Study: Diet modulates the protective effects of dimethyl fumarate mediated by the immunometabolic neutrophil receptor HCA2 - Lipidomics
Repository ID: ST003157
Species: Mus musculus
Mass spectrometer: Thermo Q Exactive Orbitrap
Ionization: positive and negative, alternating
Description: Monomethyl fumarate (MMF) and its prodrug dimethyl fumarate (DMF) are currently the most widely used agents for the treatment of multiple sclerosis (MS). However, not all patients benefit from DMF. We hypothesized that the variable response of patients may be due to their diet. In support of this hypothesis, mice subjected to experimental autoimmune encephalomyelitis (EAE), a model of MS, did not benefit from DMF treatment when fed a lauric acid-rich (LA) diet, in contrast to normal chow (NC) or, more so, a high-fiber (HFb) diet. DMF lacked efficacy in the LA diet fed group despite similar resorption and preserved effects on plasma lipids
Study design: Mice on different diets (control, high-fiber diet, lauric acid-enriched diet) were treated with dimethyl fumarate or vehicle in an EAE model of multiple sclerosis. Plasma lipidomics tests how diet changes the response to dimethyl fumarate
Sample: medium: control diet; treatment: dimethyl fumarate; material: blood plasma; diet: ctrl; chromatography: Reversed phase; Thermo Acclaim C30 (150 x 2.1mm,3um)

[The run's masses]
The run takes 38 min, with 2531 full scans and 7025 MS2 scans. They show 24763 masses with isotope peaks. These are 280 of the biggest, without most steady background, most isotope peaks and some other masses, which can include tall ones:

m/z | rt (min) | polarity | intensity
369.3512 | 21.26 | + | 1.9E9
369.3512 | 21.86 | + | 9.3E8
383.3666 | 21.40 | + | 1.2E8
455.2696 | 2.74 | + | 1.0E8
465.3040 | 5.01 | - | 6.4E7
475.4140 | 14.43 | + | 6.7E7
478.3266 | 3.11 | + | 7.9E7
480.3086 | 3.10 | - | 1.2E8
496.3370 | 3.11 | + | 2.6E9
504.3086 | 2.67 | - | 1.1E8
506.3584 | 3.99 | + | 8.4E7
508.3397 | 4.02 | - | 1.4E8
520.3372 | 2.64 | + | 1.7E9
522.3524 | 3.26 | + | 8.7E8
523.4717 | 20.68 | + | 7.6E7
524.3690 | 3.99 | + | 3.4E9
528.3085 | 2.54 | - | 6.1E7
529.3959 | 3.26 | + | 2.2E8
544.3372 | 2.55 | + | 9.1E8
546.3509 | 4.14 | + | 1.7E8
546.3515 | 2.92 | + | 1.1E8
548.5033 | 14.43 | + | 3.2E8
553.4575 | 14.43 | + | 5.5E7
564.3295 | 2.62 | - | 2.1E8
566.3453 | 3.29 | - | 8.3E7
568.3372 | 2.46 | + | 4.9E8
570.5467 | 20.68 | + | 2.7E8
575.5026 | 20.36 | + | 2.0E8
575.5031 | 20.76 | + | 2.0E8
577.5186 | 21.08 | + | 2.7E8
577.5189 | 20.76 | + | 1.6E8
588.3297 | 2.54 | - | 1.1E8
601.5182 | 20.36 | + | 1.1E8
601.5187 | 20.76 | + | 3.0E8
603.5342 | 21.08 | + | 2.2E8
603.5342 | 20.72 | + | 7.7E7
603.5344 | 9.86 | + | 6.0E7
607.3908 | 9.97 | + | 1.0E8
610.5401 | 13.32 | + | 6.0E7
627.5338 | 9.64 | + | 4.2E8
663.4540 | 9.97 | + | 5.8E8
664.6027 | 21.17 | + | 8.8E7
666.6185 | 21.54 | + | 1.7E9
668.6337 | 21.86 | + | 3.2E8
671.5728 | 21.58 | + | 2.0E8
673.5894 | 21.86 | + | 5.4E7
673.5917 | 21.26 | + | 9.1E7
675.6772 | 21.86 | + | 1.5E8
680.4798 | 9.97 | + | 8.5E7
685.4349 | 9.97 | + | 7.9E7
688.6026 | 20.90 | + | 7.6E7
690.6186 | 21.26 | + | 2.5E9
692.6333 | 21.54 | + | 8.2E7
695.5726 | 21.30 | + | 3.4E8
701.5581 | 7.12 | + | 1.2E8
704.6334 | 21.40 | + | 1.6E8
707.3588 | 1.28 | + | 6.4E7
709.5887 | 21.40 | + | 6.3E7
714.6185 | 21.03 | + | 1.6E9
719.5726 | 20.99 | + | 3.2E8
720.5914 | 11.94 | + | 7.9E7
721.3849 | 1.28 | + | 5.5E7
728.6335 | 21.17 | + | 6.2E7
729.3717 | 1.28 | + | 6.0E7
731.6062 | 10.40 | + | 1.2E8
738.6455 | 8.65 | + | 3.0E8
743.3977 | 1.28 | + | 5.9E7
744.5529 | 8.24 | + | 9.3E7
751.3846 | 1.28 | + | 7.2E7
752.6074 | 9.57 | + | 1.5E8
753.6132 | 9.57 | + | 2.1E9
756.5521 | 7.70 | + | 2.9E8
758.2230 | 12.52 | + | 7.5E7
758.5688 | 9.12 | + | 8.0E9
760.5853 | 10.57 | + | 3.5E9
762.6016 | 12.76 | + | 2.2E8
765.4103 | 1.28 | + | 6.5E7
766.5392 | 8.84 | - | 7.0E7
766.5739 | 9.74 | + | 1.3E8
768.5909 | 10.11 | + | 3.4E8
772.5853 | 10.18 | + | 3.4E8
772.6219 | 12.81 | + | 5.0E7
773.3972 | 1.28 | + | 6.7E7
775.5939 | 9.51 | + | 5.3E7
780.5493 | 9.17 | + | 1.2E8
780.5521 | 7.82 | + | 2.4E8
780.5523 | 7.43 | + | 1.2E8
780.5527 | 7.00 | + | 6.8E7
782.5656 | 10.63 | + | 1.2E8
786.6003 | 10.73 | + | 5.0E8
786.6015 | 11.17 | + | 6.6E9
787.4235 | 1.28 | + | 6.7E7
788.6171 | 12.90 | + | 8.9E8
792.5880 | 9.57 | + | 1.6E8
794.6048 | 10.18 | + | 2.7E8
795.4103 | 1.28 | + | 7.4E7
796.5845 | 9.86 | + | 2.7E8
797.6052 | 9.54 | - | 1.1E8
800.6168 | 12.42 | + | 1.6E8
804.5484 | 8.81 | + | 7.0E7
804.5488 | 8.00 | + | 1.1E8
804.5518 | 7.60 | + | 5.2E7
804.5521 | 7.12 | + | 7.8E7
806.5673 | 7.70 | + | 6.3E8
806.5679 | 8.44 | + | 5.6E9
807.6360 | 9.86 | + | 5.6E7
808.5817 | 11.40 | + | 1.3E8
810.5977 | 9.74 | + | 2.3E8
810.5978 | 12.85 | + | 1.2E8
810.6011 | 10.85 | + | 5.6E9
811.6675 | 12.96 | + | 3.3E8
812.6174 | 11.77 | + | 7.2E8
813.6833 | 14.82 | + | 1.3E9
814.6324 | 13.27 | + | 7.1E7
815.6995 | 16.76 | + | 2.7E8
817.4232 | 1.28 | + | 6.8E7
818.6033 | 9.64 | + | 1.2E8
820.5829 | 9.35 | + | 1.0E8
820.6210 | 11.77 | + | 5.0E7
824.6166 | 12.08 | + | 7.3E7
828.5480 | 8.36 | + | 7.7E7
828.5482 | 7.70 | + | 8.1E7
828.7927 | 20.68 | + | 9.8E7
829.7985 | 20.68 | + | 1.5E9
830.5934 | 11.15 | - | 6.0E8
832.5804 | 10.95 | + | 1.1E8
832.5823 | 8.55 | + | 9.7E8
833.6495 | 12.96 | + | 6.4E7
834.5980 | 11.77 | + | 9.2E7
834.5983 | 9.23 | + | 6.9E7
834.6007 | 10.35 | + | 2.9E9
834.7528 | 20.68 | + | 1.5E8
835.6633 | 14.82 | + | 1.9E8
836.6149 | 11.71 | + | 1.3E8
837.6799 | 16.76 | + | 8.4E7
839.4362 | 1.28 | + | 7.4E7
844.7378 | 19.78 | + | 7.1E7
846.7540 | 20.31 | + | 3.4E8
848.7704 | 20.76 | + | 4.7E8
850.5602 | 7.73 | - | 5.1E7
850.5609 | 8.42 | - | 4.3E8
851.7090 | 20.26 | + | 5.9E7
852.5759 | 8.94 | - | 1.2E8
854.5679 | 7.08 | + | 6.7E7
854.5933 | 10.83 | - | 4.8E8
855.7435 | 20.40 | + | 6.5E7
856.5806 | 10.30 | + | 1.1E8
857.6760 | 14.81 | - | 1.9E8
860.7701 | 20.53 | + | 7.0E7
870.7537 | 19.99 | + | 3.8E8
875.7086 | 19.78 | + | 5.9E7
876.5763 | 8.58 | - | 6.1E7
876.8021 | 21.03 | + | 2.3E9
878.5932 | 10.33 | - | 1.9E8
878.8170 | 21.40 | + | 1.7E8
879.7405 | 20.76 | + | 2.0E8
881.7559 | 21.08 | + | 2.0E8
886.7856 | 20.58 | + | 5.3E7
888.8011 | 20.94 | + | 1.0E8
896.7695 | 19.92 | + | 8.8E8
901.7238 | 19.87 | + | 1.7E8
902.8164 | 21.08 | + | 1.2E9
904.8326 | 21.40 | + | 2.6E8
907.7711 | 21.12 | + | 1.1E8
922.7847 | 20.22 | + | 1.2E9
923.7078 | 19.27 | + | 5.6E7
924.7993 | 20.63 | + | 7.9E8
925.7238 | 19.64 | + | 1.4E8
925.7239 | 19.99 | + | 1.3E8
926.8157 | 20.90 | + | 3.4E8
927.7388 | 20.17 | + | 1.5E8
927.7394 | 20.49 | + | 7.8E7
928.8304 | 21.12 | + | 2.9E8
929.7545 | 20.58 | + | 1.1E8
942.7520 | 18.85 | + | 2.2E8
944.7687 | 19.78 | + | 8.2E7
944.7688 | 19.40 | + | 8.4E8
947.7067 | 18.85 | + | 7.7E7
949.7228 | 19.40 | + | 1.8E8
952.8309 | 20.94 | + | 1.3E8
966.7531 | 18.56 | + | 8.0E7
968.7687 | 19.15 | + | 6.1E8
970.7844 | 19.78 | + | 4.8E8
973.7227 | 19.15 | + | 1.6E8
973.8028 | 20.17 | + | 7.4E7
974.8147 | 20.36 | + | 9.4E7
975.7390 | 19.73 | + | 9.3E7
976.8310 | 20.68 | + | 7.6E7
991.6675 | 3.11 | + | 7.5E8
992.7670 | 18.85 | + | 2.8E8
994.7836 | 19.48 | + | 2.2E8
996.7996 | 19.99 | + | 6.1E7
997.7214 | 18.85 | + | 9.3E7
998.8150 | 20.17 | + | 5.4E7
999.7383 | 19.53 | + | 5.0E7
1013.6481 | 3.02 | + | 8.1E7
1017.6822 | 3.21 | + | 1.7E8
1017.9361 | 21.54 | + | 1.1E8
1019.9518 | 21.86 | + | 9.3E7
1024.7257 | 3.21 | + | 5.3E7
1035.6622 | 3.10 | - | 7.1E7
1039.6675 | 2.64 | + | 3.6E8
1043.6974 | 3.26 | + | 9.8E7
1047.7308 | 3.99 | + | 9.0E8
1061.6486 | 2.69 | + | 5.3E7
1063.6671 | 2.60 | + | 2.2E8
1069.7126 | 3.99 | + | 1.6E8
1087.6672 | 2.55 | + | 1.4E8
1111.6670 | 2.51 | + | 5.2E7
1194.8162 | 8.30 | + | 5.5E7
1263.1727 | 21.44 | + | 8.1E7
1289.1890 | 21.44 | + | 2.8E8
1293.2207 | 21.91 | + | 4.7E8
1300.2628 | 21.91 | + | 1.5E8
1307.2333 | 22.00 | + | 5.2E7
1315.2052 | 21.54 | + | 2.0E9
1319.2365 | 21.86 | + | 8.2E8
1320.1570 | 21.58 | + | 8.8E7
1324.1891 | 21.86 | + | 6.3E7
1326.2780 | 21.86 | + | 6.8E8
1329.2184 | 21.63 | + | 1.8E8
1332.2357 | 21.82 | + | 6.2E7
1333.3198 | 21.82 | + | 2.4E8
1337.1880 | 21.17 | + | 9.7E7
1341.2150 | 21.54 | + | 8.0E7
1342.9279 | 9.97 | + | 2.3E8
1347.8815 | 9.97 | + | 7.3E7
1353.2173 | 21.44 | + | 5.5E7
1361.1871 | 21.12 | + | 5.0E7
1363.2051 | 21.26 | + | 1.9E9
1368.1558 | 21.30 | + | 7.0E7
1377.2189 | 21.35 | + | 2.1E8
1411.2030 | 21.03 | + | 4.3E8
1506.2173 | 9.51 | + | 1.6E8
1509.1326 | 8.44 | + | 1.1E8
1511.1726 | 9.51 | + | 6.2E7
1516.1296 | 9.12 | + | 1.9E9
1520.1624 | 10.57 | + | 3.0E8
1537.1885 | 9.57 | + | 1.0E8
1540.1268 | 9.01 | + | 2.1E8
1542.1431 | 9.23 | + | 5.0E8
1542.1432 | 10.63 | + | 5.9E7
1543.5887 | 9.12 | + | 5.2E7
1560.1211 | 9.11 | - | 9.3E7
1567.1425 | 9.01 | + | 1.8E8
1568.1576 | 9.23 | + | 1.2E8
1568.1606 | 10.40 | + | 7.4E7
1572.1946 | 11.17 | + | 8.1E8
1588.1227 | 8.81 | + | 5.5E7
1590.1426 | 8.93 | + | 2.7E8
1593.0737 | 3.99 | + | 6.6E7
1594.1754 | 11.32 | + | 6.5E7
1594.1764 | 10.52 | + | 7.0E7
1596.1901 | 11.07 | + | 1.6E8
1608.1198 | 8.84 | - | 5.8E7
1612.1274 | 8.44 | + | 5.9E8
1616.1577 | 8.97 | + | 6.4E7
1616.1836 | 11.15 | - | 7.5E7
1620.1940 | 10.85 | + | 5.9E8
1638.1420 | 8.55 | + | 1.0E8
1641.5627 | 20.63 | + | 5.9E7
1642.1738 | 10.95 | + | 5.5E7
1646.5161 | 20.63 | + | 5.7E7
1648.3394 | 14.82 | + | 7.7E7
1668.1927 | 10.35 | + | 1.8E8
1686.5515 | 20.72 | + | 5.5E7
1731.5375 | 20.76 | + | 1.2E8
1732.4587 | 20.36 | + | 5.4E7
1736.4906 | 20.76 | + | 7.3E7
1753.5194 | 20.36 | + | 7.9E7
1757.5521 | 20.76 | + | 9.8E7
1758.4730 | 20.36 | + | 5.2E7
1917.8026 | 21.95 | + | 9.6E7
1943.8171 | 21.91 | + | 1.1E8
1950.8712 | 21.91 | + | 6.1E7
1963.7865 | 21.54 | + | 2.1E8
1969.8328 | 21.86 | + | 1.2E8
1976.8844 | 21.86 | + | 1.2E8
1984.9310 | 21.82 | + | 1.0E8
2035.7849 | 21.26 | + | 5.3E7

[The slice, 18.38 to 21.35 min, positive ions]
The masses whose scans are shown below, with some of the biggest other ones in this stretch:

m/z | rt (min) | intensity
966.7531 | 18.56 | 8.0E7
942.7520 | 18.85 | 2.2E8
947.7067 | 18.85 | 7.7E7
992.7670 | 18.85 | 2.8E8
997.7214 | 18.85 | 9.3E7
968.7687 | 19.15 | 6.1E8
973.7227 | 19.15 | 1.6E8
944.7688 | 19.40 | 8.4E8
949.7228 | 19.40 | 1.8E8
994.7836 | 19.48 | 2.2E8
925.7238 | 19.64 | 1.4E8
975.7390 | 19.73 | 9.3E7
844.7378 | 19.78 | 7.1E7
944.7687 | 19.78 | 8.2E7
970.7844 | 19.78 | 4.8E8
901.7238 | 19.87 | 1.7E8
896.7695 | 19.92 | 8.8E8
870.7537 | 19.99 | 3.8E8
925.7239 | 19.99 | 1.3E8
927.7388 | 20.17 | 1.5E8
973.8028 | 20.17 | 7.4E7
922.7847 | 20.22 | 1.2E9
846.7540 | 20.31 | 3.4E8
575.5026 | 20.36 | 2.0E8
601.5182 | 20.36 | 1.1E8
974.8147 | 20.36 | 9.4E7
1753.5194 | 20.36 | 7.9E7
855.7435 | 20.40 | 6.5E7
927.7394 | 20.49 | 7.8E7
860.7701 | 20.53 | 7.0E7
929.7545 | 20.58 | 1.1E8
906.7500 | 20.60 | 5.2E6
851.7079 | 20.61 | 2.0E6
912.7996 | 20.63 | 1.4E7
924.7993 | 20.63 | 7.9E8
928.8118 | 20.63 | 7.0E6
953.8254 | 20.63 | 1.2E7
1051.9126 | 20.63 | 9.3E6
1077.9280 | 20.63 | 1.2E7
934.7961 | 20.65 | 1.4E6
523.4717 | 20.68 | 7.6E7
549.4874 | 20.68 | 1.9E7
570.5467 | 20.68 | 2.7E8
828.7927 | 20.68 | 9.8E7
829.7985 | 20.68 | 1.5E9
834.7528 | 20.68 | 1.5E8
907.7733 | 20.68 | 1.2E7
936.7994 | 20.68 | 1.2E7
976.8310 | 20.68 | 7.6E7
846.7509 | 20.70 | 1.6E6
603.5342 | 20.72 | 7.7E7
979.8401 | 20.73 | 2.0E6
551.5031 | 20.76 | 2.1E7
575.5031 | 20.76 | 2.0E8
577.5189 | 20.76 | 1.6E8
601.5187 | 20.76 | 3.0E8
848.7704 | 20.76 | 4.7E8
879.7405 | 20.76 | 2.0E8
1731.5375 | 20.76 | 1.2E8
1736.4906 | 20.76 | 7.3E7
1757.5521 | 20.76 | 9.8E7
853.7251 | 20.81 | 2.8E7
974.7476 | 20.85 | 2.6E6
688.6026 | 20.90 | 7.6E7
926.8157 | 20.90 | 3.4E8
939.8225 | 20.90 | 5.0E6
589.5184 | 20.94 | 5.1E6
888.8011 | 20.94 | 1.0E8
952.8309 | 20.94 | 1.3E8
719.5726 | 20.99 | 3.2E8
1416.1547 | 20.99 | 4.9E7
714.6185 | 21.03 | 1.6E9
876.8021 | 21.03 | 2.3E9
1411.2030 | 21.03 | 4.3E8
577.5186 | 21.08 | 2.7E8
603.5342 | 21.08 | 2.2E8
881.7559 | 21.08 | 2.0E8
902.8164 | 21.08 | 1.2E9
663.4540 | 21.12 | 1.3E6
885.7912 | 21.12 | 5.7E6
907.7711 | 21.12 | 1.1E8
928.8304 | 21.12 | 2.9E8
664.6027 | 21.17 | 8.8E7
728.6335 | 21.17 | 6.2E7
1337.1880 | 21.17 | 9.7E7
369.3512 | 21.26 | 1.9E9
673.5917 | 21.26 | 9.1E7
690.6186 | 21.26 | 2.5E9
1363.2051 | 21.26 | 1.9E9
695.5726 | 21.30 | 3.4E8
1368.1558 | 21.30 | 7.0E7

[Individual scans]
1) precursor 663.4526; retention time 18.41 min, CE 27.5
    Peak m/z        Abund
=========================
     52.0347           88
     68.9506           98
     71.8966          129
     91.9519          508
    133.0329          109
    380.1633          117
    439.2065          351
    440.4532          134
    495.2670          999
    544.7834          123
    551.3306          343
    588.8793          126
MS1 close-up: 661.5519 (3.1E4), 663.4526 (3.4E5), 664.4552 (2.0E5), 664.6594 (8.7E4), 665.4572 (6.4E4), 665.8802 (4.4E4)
[M+H]+ of C42H63O4P; best candidate, uncertain: Tris(2,4-di-tert-butylphenyl)phosphate, CC(C)(C)c1ccc(OP(=O)(Oc2ccc(C(C)(C)C)cc2C(C)(C)C)Oc2ccc(C(C)(C)C)cc2C(C)(C)C)c(C(C)(C)C)c1. A better scan would help confirm this. (p = 0.64).
Peak assignments: 439.2065 = C26H32O4P+ | 495.2670 = C30H40O4P+ | 551.3306 = C34H48O4P+
Possible structures for C42H63O4P [M+H]+ (probability): Tris(2,4-di-tert-butylphenyl)phosphate, CC(C)(C)c1ccc(OP(=O)(Oc2ccc(C(C)(C)C)cc2C(C)(C)C)Oc2ccc(C(C)(C)C)cc2C(C)(C)C)c(C(C)(C)C)c1 (64%) | tris(3,5-ditert-butylphenyl) phosphate, CC(C)(C)c1cc(OP(=O)(Oc2cc(C(C)(C)C)cc(C(C)(C)C)c2)Oc2cc(C(C)(C)C)cc(C(C)(C)C)c2)cc(C(C)(C)C)c1 (6%) | not listed (30%)

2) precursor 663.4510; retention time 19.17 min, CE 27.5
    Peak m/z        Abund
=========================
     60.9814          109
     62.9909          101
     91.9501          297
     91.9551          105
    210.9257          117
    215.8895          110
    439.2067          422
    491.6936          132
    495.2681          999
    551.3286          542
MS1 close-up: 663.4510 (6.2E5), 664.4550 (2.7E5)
Likely Tris(2,4-di-tert-butylphenyl)phosphate, CC(C)(C)c1ccc(OP(=O)(Oc2ccc(C(C)(C)C)cc2C(C)(C)C)Oc2ccc(C(C)(C)C)cc2C(C)(C)C)c(C(C)(C)C)c1 (C42H63O4P, [M+H]+). A better scan would help confirm this. (p = 0.74).
Peak assignments: 439.2067 = C26H32O4P+ | 495.2681 = C30H40O4P+ | 551.3286 = C34H48O4P+
Possible structures for C42H63O4P [M+H]+ (probability): Tris(2,4-di-tert-butylphenyl)phosphate, CC(C)(C)c1ccc(OP(=O)(Oc2ccc(C(C)(C)C)cc2C(C)(C)C)Oc2ccc(C(C)(C)C)cc2C(C)(C)C)c(C(C)(C)C)c1 (74%) | tris(3,5-ditert-butylphenyl) phosphate, CC(C)(C)c1cc(OP(=O)(Oc2cc(C(C)(C)C)cc(C(C)(C)C)c2)Oc2cc(C(C)(C)C)cc(C(C)(C)C)c2)cc(C(C)(C)C)c1 (4%) | not listed (22%)

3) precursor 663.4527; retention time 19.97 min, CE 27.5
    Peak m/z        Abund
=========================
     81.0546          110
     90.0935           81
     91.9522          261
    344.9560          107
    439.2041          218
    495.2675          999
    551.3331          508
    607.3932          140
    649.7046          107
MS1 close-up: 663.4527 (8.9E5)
Likely Tris(2,4-di-tert-butylphenyl)phosphate, CC(C)(C)c1ccc(OP(=O)(Oc2ccc(C(C)(C)C)cc2C(C)(C)C)Oc2ccc(C(C)(C)C)cc2C(C)(C)C)c(C(C)(C)C)c1 or a close isomer (C42H63O4P, [M+H]+). (p = 0.73). Class: Organic phosphoric acids and derivatives.
Peak assignments: 439.2041 = C26H32O4P+ | 495.2675 = C30H40O4P+ | 551.3331 = C34H48O4P+ | 607.3932 = C38H56O4P+
Possible structures for C42H63O4P [M+H]+ (probability): Tris(2,4-di-tert-butylphenyl)phosphate, CC(C)(C)c1ccc(OP(=O)(Oc2ccc(C(C)(C)C)cc2C(C)(C)C)Oc2ccc(C(C)(C)C)cc2C(C)(C)C)c(C(C)(C)C)c1 (48%) | tris(3,5-ditert-butylphenyl) phosphate, CC(C)(C)c1cc(OP(=O)(Oc2cc(C(C)(C)C)cc(C(C)(C)C)c2)Oc2cc(C(C)(C)C)cc(C(C)(C)C)c2)cc(C(C)(C)C)c1 (4%) | not listed (48%)

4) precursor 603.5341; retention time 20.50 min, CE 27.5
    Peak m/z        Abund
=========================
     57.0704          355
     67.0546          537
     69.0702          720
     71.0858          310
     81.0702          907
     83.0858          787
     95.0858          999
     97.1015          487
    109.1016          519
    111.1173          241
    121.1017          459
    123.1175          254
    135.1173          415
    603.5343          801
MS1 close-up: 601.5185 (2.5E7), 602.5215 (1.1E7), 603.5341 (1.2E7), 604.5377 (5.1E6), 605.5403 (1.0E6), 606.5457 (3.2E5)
Ion C39H71O4+, likely [M+H-H2O]+ of C39H72O5; structure open. (p = 0.94). Class: Glycerolipids.
Peak assignments: 57.0704 = C4H9+ | 67.0546 = C5H7+ | 69.0702 = C5H9+ | 71.0858 = C5H11+ | 81.0702 = C6H9+ | 83.0858 = C6H11+ | 95.0858 = C7H11+ | 97.1015 = C7H13+ | 109.1016 = C8H13+ | 111.1173 = C8H15+ | 121.1017 = C9H13+ | 123.1175 = C9H15+ | 135.1173 = C10H15+ | 603.5343 = C39H71O4+ precursor

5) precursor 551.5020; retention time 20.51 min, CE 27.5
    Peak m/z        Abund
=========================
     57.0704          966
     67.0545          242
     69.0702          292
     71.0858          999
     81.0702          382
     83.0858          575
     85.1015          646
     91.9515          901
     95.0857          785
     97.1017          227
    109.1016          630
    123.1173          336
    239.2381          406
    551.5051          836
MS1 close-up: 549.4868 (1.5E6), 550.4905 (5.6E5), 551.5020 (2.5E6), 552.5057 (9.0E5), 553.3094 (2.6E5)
Tentative composition C35H67O4+.
Peak assignments: 57.0704 = C4H9+ | 67.0545 = C5H7+ | 69.0702 = C5H9+ | 71.0858 = C5H11+ | 81.0702 = C6H9+ | 83.0858 = C6H11+ | 85.1015 = C6H13+ | 95.0857 = C7H11+ | 97.1017 = C7H13+ | 109.1016 = C8H13+ | 123.1173 = C9H15+ | 239.2381 = C16H31O+ | 551.5051 = C35H67O4+ precursor

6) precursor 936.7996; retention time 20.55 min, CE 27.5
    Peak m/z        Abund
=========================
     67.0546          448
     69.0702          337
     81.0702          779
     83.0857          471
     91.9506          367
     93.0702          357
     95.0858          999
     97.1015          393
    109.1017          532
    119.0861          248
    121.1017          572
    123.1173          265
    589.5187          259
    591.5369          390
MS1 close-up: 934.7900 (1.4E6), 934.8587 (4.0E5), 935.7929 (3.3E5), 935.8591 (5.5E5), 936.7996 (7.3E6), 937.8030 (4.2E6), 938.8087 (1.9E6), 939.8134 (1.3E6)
Level 3: TG 57:7 | C60H102O6 | [M+NH4]+.
Peak assignments: 67.0546 = C5H7+ | 69.0702 = C5H9+ | 81.0702 = C6H9+ | 83.0857 = C6H11+ | 93.0702 = C7H9+ | 95.0858 = C7H11+ | 97.1015 = C7H13+ | 109.1017 = C8H13+ | 119.0861 = C9H11+ | 121.1017 = C9H13+ | 123.1173 = C9H15+ | 589.5187 = C38H69O4+ | 591.5369 = C38H71O4+

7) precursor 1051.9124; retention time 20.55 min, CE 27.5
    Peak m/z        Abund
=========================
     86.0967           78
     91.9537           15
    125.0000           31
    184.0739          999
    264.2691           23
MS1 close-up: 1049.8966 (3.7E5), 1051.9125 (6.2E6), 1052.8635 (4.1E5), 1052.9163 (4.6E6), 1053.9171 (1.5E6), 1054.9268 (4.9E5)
Ion C63H124N2O7P+, likely [M+NH4]+ of C63H120NO7P; structure open. (p = 0.72).
Peak assignments: 86.0967 = C5H12N+ | 184.0739 = C5H15NO4P+
Possible structures for C63H123N2O7P [M+H]+ (probability): CCCCCCCCC=CCCCCCCCCCCCCCC(=O)OC(C=CCCCCCCCCCCCCC)C(COP(=O)([O-])OCC[N+](C)(C)C)NC(=O)CCCCCCCCCCCCCCC (6%) | CCCCCCCCC=CCCCCCCCCCCCC(=O)OC(C=CCCCCCCCCCCCCC)C(COP(=O)([O-])OCC[N+](C)(C)C)NC(=O)CCCCCCCCCCCCCCCCC (4%) | not listed (90%)

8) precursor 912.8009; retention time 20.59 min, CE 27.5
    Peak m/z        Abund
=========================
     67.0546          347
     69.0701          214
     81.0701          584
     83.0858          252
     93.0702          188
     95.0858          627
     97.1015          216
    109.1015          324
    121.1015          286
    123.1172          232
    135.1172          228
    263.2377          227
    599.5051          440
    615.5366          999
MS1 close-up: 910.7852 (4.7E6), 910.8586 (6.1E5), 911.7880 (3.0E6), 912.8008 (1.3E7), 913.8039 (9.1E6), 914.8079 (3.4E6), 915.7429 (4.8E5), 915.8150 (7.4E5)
[M+NH4]+ of TG 55:5, C58H102O6 (rule-based lipid annotation).
Peak assignments: 67.0546 = C5H7+ | 69.0701 = C5H9+ | 81.0701 = C6H9+ | 83.0858 = C6H11+ | 93.0702 = C7H9+ | 95.0858 = C7H11+ | 97.1015 = C7H13+ | 109.1015 = C8H13+ | 121.1015 = C9H13+ | 123.1172 = C9H15+ | 135.1172 = C10H15+ | 263.2377 = C18H31O+ | 599.5051 = C39H67O4+ | 615.5366 = C40H71O4+

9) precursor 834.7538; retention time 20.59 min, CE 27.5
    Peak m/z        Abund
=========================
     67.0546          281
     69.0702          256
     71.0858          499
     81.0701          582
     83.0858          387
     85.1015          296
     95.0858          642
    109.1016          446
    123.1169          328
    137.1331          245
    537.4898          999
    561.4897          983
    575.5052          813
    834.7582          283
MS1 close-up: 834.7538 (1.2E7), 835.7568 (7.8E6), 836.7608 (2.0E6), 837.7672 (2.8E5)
Lipid: TG 49:2 (C52H96O6, [M+NH4]+).
Peak assignments: 67.0546 = C5H7+ | 69.0702 = C5H9+ | 71.0858 = C5H11+ | 81.0701 = C6H9+ | 83.0858 = C6H11+ | 85.1015 = C6H13+ | 95.0858 = C7H11+ | 109.1016 = C8H13+ | 123.1169 = C9H15+ | 137.1331 = C10H17+ | 537.4898 = C34H65O4+ | 561.4897 = C36H65O4+ | 575.5052 = C37H67O4+ | 834.7582 = C52H100NO6+ precursor

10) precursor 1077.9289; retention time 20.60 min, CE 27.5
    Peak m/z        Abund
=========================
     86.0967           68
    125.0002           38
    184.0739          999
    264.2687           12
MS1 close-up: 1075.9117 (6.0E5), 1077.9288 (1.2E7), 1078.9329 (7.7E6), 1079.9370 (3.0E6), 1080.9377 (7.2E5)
Tentative composition C65H126N2O7P+. (p = 0.64).
Peak assignments: 86.0967 = C5H12N+ | 184.0739 = C5H15NO4P+

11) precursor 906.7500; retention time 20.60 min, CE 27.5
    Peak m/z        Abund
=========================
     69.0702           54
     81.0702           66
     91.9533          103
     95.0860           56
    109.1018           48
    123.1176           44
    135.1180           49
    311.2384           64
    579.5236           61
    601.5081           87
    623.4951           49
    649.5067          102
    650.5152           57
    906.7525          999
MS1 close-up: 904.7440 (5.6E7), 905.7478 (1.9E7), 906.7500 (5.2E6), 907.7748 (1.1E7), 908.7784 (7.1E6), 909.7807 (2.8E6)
Tentative composition C58H100NO6+. (p = 0.74). Class: Glycerolipids.
Peak assignments: 69.0702 = C5H9+ | 81.0702 = C6H9+ | 95.0860 = C7H11+ | 109.1018 = C8H13+ | 123.1176 = C9H15+ | 135.1180 = C10H15+ | 311.2384 = C22H31O+ | 601.5081 = C38H67NO4+• | 623.4951 = C40H65NO4+• | 649.5067 = C42H67NO4+• | 650.5152 = C42H68NO4+ | 906.7525 = C58H100NO6+ precursor

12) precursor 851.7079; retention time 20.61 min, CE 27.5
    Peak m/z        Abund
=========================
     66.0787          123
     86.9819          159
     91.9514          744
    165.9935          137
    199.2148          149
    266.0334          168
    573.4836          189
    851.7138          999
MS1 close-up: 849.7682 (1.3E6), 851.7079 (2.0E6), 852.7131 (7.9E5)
Tentative composition C53H96NaO6+. A better scan would help confirm this.

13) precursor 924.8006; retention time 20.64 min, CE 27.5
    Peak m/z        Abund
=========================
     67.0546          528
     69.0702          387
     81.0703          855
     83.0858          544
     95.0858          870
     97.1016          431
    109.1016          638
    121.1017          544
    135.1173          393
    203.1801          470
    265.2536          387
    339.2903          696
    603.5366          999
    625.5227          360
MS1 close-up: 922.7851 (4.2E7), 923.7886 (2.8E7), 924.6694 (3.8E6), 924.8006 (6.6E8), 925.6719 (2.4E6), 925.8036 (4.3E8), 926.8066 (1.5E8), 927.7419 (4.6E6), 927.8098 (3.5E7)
Lipid: TG 56:6 (C59H102O6, [M+NH4]+). Sum composition; the individual chains are not resolved.
Peak assignments: 67.0546 = C5H7+ | 69.0702 = C5H9+ | 81.0703 = C6H9+ | 83.0858 = C6H11+ | 95.0858 = C7H11+ | 97.1016 = C7H13+ | 109.1016 = C8H13+ | 121.1017 = C9H13+ | 135.1173 = C10H15+ | 203.1801 = C15H23+ | 265.2536 = C18H33O+ | 339.2903 = C21H39O3+ | 603.5366 = C39H71O4+ | 625.5227 = C41H69O4+

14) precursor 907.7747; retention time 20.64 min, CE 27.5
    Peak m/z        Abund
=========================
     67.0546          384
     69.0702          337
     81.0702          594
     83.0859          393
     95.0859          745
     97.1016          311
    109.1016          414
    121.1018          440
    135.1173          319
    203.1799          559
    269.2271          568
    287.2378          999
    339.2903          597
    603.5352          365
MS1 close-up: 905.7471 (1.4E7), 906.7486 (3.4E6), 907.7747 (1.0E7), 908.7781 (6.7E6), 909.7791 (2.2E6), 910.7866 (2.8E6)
Comes out with scan 13, and the two masses fit one molecule, C59H102O6, as [M+NH4]+ there and [M+H]+ here. So this ion is probably C59H103O6+.
Peak assignments: 67.0546 = C5H7+ | 69.0702 = C5H9+ | 81.0702 = C6H9+ | 83.0859 = C6H11+ | 95.0859 = C7H11+ | 97.1016 = C7H13+ | 109.1016 = C8H13+ | 121.1018 = C9H13+ | 135.1173 = C10H15+ | 203.1799 = C15H23+ | 269.2271 = C20H29+ | 287.2378 = C20H31O+ | 339.2903 = C21H39O3+ | 603.5352 = C39H71O4+

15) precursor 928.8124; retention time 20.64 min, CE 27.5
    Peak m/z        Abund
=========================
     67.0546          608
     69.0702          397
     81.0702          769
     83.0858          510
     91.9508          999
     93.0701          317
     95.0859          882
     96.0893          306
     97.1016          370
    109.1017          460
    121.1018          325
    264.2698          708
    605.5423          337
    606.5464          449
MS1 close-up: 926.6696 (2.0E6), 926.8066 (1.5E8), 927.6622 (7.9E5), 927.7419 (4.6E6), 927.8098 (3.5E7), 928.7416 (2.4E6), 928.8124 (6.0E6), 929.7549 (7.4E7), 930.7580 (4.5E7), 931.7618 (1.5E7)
Tentative composition C59H108NO6+. What was isolated is the M+2 isotope of that ion. (p = 0.71)

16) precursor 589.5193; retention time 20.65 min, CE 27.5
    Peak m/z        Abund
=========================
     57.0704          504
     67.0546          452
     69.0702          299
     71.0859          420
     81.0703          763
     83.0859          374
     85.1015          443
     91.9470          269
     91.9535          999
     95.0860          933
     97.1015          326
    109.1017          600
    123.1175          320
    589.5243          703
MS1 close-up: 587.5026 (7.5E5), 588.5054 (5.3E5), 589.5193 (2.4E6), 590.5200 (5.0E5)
The ion is C38H69O4+. (p = 0.95). Class: Glycerolipids.
Peak assignments: 57.0704 = C4H9+ | 67.0546 = C5H7+ | 69.0702 = C5H9+ | 71.0859 = C5H11+ | 81.0703 = C6H9+ | 83.0859 = C6H11+ | 85.1015 = C6H13+ | 95.0860 = C7H11+ | 97.1015 = C7H13+ | 109.1017 = C8H13+ | 123.1175 = C9H15+ | 589.5243 = C38H69O4+ precursor

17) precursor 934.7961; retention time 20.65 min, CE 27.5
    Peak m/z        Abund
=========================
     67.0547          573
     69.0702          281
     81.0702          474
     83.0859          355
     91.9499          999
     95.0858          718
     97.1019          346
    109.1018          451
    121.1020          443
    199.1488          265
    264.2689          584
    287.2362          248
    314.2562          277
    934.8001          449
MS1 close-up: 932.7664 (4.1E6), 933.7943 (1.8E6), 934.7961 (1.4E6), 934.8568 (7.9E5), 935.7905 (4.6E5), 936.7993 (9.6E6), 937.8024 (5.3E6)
The ion is C61H105O6+. (p = 0.92) Class: Glycerolipids. What was isolated is the M+1 isotope of that ion.

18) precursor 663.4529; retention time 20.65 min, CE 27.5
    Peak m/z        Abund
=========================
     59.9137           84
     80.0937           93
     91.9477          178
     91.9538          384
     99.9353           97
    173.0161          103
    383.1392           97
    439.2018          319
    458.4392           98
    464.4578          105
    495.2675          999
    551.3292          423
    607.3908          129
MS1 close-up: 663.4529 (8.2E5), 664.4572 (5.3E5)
Likely Tris(2,4-di-tert-butylphenyl)phosphate, CC(C)(C)c1ccc(OP(=O)(Oc2ccc(C(C)(C)C)cc2C(C)(C)C)Oc2ccc(C(C)(C)C)cc2C(C)(C)C)c(C(C)(C)C)c1 or a close isomer (C42H63O4P, [M+H]+). (p = 0.80).
Peak assignments: 383.1392 = C22H24O4P+ | 439.2018 = C26H32O4P+ | 495.2675 = C30H40O4P+ | 551.3292 = C34H48O4P+ | 607.3908 = C38H56O4P+
Possible structures for C42H63O4P [M+H]+ (probability): Tris(2,4-di-tert-butylphenyl)phosphate, CC(C)(C)c1ccc(OP(=O)(Oc2ccc(C(C)(C)C)cc2C(C)(C)C)Oc2ccc(C(C)(C)C)cc2C(C)(C)C)c(C(C)(C)C)c1 (33%) | tris(3,5-ditert-butylphenyl) phosphate, CC(C)(C)c1cc(OP(=O)(Oc2cc(C(C)(C)C)cc(C(C)(C)C)c2)Oc2cc(C(C)(C)C)cc(C(C)(C)C)c2)cc(C(C)(C)C)c1 (7%) | not listed (60%)

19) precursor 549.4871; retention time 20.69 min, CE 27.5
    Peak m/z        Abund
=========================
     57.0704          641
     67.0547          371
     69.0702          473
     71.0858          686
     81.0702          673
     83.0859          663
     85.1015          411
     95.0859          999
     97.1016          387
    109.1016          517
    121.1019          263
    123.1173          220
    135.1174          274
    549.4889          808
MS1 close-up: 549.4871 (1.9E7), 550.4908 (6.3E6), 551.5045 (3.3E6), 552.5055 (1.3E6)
The ion is C35H65O4+. (p = 1.00). Class: Glycerolipids.
Peak assignments: 57.0704 = C4H9+ | 67.0547 = C5H7+ | 69.0702 = C5H9+ | 71.0858 = C5H11+ | 81.0702 = C6H9+ | 83.0859 = C6H11+ | 85.1015 = C6H13+ | 95.0859 = C7H11+ | 97.1016 = C7H13+ | 109.1016 = C8H13+ | 121.1019 = C9H13+ | 123.1173 = C9H15+ | 135.1174 = C10H15+ | 549.4889 = C35H65O4+ precursor

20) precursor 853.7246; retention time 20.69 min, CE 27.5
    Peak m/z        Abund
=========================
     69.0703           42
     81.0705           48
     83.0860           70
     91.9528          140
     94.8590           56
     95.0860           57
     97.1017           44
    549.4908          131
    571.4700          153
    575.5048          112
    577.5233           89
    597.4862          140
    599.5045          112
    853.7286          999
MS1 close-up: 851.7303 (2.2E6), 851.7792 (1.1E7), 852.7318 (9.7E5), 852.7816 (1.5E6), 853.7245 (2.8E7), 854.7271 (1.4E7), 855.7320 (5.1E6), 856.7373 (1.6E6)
Ion C53H98NaO6+, likely [M+Na]+ of C53H98O6; structure open. (p = 0.91). Class: Glycerolipids.
Peak assignments: 69.0703 = C5H9+ | 81.0705 = C6H9+ | 83.0860 = C6H11+ | 95.0860 = C7H11+ | 97.1017 = C7H13+ | 577.5233 = C37H69O4+ | 597.4862 = C37H66NaO4+ | 853.7286 = C53H98NaO6+ precursor

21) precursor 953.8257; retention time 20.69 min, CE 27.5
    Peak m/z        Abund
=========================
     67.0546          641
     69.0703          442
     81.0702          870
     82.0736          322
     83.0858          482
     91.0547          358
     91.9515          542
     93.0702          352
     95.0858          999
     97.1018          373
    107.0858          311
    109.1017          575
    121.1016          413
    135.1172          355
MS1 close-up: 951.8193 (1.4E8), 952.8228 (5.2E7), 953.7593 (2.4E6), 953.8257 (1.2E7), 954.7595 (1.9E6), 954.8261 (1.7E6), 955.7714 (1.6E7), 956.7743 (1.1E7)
The ion is C60H109N2O6+. This ion alone may not settle the call. (p = 0.96).
Peak assignments: 67.0546 = C5H7+ | 69.0703 = C5H9+ | 81.0702 = C6H9+ | 83.0858 = C6H11+ | 91.0547 = C7H7+ | 93.0702 = C7H9+ | 95.0858 = C7H11+ | 97.1018 = C7H13+ | 107.0858 = C8H11+ | 109.1017 = C8H13+ | 121.1016 = C9H13+ | 135.1172 = C10H15+

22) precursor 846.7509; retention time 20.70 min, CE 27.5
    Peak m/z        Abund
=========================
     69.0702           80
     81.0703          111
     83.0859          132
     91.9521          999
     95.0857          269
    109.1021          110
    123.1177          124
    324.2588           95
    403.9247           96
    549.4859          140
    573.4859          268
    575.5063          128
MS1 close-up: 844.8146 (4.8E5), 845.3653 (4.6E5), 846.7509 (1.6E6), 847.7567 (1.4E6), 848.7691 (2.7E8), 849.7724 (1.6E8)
The ion is C53H100NO6+. (p = 0.99). Class: Glycerolipids.
Peak assignments: 69.0702 = C5H9+ | 81.0703 = C6H9+ | 83.0859 = C6H11+ | 95.0857 = C7H11+ | 109.1021 = C8H13+ | 123.1177 = C9H15+ | 549.4859 = C35H65O4+ | 573.4859 = C37H65O4+ | 575.5063 = C37H67O4+

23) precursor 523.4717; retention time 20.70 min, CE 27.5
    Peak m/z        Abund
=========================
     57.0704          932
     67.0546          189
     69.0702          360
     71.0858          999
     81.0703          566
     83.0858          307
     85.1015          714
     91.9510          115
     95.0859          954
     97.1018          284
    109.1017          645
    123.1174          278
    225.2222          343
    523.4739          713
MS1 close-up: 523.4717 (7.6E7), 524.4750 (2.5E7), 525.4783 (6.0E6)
Ion C33H63O4+, likely [M+H-H2O]+ of C33H64O5; structure open. (p = 0.94). Class: Glycerolipids.
Peak assignments: 57.0704 = C4H9+ | 67.0546 = C5H7+ | 69.0702 = C5H9+ | 71.0858 = C5H11+ | 81.0703 = C6H9+ | 83.0858 = C6H11+ | 85.1015 = C6H13+ | 95.0859 = C7H11+ | 97.1018 = C7H13+ | 109.1017 = C8H13+ | 123.1174 = C9H15+ | 225.2222 = C15H29O+ | 523.4739 = C33H63O4+ precursor

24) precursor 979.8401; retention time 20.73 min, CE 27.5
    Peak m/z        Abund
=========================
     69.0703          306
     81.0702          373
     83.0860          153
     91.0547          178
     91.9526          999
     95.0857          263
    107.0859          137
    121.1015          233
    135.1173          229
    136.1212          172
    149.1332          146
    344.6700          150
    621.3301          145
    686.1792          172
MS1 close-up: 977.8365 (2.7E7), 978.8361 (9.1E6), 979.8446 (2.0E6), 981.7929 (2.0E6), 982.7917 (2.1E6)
Tentative composition C62H111N2O6+. This ion alone may not settle the call. (p = 0.69).
Peak assignments: 69.0703 = C5H9+ | 81.0702 = C6H9+ | 83.0860 = C6H11+ | 91.0547 = C7H7+ | 95.0857 = C7H11+ | 107.0859 = C8H11+ | 121.1015 = C9H13+ | 135.1173 = C10H15+ | 149.1332 = C11H17+

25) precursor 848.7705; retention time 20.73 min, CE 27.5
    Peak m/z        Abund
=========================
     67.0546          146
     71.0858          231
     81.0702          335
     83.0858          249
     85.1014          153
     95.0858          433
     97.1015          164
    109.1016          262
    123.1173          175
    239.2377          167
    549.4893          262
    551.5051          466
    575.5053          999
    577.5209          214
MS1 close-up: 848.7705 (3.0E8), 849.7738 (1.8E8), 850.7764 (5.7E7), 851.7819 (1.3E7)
Elutes with scan 20, and together they fit one molecule, C53H98O6, as [M+Na]+ there and [M+NH4]+ here. triacylglycerol; TG 50:2; C53H98O6; [M+NH4]+.
Peak assignments: 67.0546 = C5H7+ | 71.0858 = C5H11+ | 81.0702 = C6H9+ | 83.0858 = C6H11+ | 85.1014 = C6H13+ | 95.0858 = C7H11+ | 97.1015 = C7H13+ | 109.1016 = C8H13+ | 123.1173 = C9H15+ | 239.2377 = C16H31O+ | 549.4893 = C35H65O4+ | 551.5051 = C35H67O4+ | 575.5053 = C37H67O4+ | 577.5209 = C37H69O4+

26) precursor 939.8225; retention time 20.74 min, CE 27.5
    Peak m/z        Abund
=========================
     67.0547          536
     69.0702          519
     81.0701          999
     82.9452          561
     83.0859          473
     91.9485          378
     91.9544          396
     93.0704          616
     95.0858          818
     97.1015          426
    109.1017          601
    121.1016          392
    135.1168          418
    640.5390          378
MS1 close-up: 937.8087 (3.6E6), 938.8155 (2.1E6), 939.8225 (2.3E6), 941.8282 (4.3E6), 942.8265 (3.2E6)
Tentative composition C57H111O9+.
Peak assignments: 67.0547 = C5H7+ | 69.0702 = C5H9+ | 81.0701 = C6H9+ | 83.0859 = C6H11+ | 93.0704 = C7H9+ | 95.0858 = C7H11+ | 97.1015 = C7H13+ | 109.1017 = C8H13+ | 121.1016 = C9H13+ | 135.1168 = C10H15+

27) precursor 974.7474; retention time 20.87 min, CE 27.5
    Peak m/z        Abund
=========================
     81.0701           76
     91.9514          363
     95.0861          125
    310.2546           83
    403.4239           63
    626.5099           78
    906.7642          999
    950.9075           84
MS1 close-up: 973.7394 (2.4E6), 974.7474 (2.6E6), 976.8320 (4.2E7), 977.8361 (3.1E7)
Small ions: 95.0861 C7H11+, 81.0701 C6H9+. Formula: undetermined. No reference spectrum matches.

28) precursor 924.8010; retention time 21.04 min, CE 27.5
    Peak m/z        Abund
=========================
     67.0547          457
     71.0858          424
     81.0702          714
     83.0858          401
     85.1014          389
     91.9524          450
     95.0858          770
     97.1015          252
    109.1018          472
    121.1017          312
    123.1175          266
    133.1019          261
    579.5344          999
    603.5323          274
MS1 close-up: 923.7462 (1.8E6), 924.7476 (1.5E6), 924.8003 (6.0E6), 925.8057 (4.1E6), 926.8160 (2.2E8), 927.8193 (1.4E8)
Ion C59H106NO6+, likely [M+NH4]+ of C59H102O6; structure open. (p = 0.96). Class: Glycerolipids.
Peak assignments: 67.0547 = C5H7+ | 71.0858 = C5H11+ | 81.0702 = C6H9+ | 83.0858 = C6H11+ | 85.1014 = C6H13+ | 95.0858 = C7H11+ | 97.1015 = C7H13+ | 109.1018 = C8H13+ | 121.1017 = C9H13+ | 123.1175 = C9H15+ | 133.1019 = C10H13+ | 579.5344 = C37H71O4+ | 603.5323 = C39H71O4+

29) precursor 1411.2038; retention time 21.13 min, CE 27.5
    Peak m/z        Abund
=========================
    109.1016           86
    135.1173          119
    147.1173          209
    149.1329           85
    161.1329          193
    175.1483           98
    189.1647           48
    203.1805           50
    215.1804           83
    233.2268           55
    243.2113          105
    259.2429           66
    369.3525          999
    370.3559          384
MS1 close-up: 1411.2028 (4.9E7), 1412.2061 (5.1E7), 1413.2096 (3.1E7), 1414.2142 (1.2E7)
Likely the lipid CE 22:6 (C49H76O2, [2M+NH4]+). This ion alone may not settle the call. (p = 0.74).
Peak assignments: 109.1016 = C8H13+ | 135.1173 = C10H15+ | 147.1173 = C11H15+ | 149.1329 = C11H17+ | 161.1329 = C12H17+ | 175.1483 = C13H19+ | 189.1647 = C14H21+ | 203.1805 = C15H23+ | 215.1804 = C16H23+ | 233.2268 = C17H29+ | 243.2113 = C18H27+ | 259.2429 = C19H31+ | 369.3525 = C27H45+

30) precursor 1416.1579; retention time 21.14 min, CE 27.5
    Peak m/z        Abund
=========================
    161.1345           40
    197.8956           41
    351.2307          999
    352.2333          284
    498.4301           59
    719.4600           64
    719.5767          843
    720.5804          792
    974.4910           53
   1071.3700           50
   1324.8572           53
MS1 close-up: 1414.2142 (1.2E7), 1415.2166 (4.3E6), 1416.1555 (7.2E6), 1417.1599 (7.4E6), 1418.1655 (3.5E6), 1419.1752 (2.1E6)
Comes out with scan 29, and the two masses fit one molecule, C49H76O2, as [2M+NH4]+ there and [2M+Na]+ here. That would make the ion C98H152NaO4+.

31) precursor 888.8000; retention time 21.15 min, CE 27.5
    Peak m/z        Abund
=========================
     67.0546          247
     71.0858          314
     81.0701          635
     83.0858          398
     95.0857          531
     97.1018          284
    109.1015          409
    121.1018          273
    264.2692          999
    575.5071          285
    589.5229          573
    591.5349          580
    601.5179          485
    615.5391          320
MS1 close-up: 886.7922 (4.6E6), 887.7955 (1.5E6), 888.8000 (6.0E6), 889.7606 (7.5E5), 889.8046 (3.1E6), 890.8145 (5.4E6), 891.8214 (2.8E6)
The ion is C56H106NO6+. (p = 0.99). Class: Glycerolipids.
Peak assignments: 67.0546 = C5H7+ | 71.0858 = C5H11+ | 81.0701 = C6H9+ | 83.0858 = C6H11+ | 95.0857 = C7H11+ | 97.1018 = C7H13+ | 109.1015 = C8H13+ | 121.1018 = C9H13+ | 264.2692 = C18H34N+ | 575.5071 = C37H67O4+ | 589.5229 = C38H69O4+ | 591.5349 = C38H71O4+ | 601.5179 = C39H69O4+ | 615.5391 = C40H71O4+

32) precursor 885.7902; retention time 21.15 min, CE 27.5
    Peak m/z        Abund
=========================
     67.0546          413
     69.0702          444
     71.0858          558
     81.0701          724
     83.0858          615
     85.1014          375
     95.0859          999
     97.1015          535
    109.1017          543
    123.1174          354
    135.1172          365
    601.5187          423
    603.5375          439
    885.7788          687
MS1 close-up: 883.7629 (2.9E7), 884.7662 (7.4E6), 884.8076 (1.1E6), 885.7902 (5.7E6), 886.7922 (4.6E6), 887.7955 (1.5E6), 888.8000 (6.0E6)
C57H104O6, [M+H]+: TG 54:3 or an isomer (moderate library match). Compound class: triacylglycerol.
Peak assignments: 67.0546 = C5H7+ | 69.0702 = C5H9+ | 81.0701 = C6H9+ | 83.0858 = C6H11+ | 95.0859 = C7H11+ | 97.1015 = C7H13+ | 109.1017 = C8H13+ | 123.1174 = C9H15+ | 135.1172 = C10H15+ | 603.5375 = C39H71O4+

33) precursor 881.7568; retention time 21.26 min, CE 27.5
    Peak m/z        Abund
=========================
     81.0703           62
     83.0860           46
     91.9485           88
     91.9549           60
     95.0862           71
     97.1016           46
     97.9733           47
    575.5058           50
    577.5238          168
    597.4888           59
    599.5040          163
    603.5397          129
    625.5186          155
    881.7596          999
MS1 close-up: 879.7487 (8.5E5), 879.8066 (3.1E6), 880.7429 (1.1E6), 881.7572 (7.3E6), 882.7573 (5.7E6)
Tentative composition C55H102NaO6+.
Peak assignments: 81.0703 = C6H9+ | 83.0860 = C6H11+ | 95.0862 = C7H11+ | 97.1016 = C7H13+ | 577.5238 = C37H69O4+ | 597.4888 = C37H66NaO4+ | 603.5397 = C39H71O4+ | 625.5186 = C39H70NaO4+ | 881.7596 = C55H102NaO6+ precursor

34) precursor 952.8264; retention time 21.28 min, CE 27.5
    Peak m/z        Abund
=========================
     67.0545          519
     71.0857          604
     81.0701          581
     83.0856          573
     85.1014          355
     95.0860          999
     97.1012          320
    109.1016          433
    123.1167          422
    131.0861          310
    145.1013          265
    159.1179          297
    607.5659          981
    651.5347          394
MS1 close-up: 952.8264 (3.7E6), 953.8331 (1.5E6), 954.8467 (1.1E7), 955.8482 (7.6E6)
Ion C61H110NO6+, likely [M+NH4]+ of C61H106O6; structure open. (p = 0.95). Class: Glycerolipids.
Peak assignments: 67.0545 = C5H7+ | 71.0857 = C5H11+ | 81.0701 = C6H9+ | 83.0856 = C6H11+ | 85.1014 = C6H13+ | 95.0860 = C7H11+ | 97.1012 = C7H13+ | 109.1016 = C8H13+ | 123.1167 = C9H15+ | 131.0861 = C10H11+ | 145.1013 = C11H13+ | 159.1179 = C12H15+ | 607.5659 = C39H75O4+ | 651.5347 = C43H71O4+

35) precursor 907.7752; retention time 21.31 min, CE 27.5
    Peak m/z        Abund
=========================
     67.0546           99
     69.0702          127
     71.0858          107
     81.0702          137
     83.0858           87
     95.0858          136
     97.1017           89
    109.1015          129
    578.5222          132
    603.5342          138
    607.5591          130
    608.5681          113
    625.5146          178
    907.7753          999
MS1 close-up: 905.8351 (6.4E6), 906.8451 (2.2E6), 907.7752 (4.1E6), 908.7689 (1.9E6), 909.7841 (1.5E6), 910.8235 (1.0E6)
Comes out with scan 32, and together they fit one molecule, C57H104O6, as [M+H]+ there and [M+Na]+ here. That would make the ion C57H104NaO6+.
Peak assignments: 67.0546 = C5H7+ | 69.0702 = C5H9+ | 71.0858 = C5H11+ | 81.0702 = C6H9+ | 83.0858 = C6H11+ | 95.0858 = C7H11+ | 97.1017 = C7H13+ | 109.1015 = C8H13+ | 625.5146 = C39H70NaO4+ | 907.7753 = C57H104NaO6+ precursor

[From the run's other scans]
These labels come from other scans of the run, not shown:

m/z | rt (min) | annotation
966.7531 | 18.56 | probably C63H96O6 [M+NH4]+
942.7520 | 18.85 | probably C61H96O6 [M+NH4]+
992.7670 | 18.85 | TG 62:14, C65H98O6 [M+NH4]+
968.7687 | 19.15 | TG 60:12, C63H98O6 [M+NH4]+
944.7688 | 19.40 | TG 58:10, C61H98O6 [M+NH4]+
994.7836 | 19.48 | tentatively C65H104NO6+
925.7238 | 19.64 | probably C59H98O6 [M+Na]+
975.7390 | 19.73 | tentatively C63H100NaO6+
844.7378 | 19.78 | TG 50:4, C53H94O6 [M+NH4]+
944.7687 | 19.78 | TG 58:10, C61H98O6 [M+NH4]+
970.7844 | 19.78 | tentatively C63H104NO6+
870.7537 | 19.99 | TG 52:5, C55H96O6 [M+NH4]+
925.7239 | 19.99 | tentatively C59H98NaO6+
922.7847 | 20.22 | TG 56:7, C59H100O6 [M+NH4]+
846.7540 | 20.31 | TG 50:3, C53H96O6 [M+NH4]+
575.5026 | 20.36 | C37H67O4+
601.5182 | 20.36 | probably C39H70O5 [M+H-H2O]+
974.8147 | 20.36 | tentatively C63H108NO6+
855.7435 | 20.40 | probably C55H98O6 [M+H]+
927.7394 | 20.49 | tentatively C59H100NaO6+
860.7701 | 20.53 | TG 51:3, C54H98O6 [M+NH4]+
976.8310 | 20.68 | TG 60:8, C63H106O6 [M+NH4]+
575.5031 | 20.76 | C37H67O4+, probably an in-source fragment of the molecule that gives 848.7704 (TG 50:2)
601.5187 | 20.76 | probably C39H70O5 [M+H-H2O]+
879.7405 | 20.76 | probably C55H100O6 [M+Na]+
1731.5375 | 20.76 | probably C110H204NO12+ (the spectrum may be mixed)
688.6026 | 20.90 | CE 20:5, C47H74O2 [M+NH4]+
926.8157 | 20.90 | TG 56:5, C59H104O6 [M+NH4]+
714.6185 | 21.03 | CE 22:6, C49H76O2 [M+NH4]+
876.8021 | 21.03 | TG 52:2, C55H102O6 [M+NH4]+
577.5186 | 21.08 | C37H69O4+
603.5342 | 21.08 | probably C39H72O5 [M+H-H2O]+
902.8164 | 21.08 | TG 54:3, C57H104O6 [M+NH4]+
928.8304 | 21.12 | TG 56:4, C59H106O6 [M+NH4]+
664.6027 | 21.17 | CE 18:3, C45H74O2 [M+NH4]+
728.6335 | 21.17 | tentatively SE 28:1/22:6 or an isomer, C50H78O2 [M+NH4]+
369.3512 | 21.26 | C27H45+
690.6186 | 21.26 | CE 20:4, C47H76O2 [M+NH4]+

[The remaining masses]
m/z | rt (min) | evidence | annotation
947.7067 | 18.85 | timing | probably [M+Na]+ of the molecule that gives 942.7520 (C61H96O6)
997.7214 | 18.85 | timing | probably [M+Na]+ of the molecule that gives 992.7670 (TG 62:14)
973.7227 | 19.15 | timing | probably [M+Na]+ of the molecule that gives 968.7687 (TG 60:12)
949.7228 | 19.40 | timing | probably [M+Na]+ of the molecule that gives 944.7688 (TG 58:10)
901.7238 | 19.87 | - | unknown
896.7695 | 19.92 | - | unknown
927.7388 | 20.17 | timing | probably [M+Na]+ of the molecule that gives 922.7847 (TG 56:7)
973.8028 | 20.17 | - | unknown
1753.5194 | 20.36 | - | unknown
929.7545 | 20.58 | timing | probably [M+Na]+ of the molecule that gives 924.7993 (TG 56:6)
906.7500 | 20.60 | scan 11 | tentatively C58H100NO6+
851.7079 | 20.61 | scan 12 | tentatively C53H96NaO6+
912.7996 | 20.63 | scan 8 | TG 55:5, C58H102O6 [M+NH4]+
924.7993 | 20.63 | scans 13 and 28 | TG 56:6, C59H102O6 [M+NH4]+
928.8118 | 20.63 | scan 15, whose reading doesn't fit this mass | unknown
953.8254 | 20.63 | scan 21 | probably C60H109N2O6+
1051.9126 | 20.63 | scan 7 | probably C63H120NO7P [M+NH4]+
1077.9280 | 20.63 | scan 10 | tentatively C65H126N2O7P+
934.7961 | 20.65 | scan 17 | perhaps an isotope peak of C61H105O6+
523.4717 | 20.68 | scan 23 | probably C33H64O5 [M+H-H2O]+
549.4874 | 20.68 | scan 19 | C35H65O4+
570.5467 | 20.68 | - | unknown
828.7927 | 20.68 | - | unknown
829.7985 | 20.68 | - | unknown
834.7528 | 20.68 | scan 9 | TG 49:2, C52H96O6 [M+NH4]+
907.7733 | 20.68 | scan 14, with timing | probably [M+H]+ of the molecule that gives 924.7993 (TG 56:6)
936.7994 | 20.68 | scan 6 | TG 57:7, C60H102O6 [M+NH4]+
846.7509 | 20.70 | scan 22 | C53H100NO6+
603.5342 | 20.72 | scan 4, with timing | C39H71O4+, probably an in-source fragment of the molecule that gives 924.7993 (TG 56:6)
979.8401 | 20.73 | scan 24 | tentatively C62H111N2O6+
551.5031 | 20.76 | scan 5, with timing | C35H67O4+, probably an in-source fragment of the molecule that gives 848.7704 (TG 50:2)
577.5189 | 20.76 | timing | probably an in-source fragment of the molecule that gives 848.7704 (TG 50:2)
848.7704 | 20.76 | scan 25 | TG 50:2, C53H98O6 [M+NH4]+
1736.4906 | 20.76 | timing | probably [2M+Na]+ of the molecule that gives 879.7405 (C55H100O6)
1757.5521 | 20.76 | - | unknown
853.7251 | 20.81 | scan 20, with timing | probably [M+Na]+ of the molecule that gives 848.7704 (TG 50:2)
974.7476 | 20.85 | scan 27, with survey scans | probably an isotope peak of 973.7410
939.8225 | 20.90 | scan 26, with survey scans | probably an isotope peak of 938.8153, and not the ion that its scan alone suggests
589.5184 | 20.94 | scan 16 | C38H69O4+
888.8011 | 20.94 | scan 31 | C56H106NO6+
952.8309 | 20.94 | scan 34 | probably C61H106O6 [M+NH4]+
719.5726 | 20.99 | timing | probably [M+Na]+ of the molecule that gives 714.6185 (CE 22:6)
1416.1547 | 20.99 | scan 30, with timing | probably [2M+Na]+ of the molecule that gives 714.6185 (CE 22:6)
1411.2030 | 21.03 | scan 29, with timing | probably [2M+NH4]+ of the molecule that gives 714.6185 (CE 22:6)
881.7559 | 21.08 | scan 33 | tentatively C55H102NaO6+
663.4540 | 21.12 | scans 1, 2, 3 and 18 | likely Tris(2,4-di-tert-butylphenyl)phosphate, C42H63O4P [M+H]+, usually a lab contaminant
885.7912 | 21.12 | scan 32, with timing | probably [M+H]+ of the molecule that gives 902.8164 (TG 54:3)
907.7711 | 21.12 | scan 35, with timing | probably [M+Na]+ of the molecule that gives 902.8164 (TG 54:3)
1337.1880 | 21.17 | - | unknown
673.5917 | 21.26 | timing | probably [M+H]+ of the molecule that gives 690.6186 (CE 20:4)
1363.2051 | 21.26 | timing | probably [2M+NH4]+ of the molecule that gives 690.6186 (CE 20:4)
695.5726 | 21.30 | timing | probably [M+Na]+ of the molecule that gives 690.6186 (CE 20:4)
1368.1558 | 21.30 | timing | probably [2M+Na]+ of the molecule that gives 690.6186 (CE 20:4)

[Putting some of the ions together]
- At 18.85 min, 2 masses probably come from one molecule, TG 62:14 (C65H98O6): 992.7670 [M+NH4]+ and 997.7214 [M+Na]+.
- At 18.85 min, 2 masses probably come from one molecule, C61H96O6: 942.7520 [M+NH4]+ and 947.7067 [M+Na]+.
- At 19.15 min, 2 masses probably come from one molecule, TG 60:12 (C63H98O6): 968.7687 [M+NH4]+ and 973.7227 [M+Na]+.
- At 19.40 min, 2 masses probably come from one molecule, TG 58:10 (C61H98O6): 944.7688 [M+NH4]+ and 949.7228 [M+Na]+.
- At 20.22 min, 2 masses probably come from one molecule, TG 56:7 (C59H100O6): 922.7847 [M+NH4]+ and 927.7388 [M+Na]+.
- At 20.63 min, 4 masses probably come from one molecule, TG 56:6 (C59H102O6): 924.7993 [M+NH4]+, 907.7733 [M+H]+, 929.7545 [M+Na]+ and 603.5342 fragment.
- At 20.76 min, 5 masses probably come from one molecule, TG 50:2 (C53H98O6): 848.7704 [M+NH4]+, 853.7251 [M+Na]+, 551.5031 fragment, 575.5031 fragment and 577.5189 fragment.
- At 20.76 min, 2 masses probably come from one molecule, C55H100O6: 879.7405 [M+Na]+ and 1736.4906 [2M+Na]+.
- At 21.03 min, 4 masses probably come from one molecule, CE 22:6 (C49H76O2): 714.6185 [M+NH4]+, 719.5726 [M+Na]+, 1416.1547 [2M+Na]+ and 1411.2030 [2M+NH4]+.
- At 21.08 min, 3 masses probably come from one molecule, TG 54:3 (C57H104O6): 902.8164 [M+NH4]+, 885.7912 [M+H]+ and 907.7711 [M+Na]+.
- At 21.26 min, 5 masses probably come from one molecule, CE 20:4 (C47H76O2): 690.6186 [M+NH4]+, 673.5917 [M+H]+, 695.5726 [M+Na]+, 1368.1558 [2M+Na]+ and 1363.2051 [2M+NH4]+.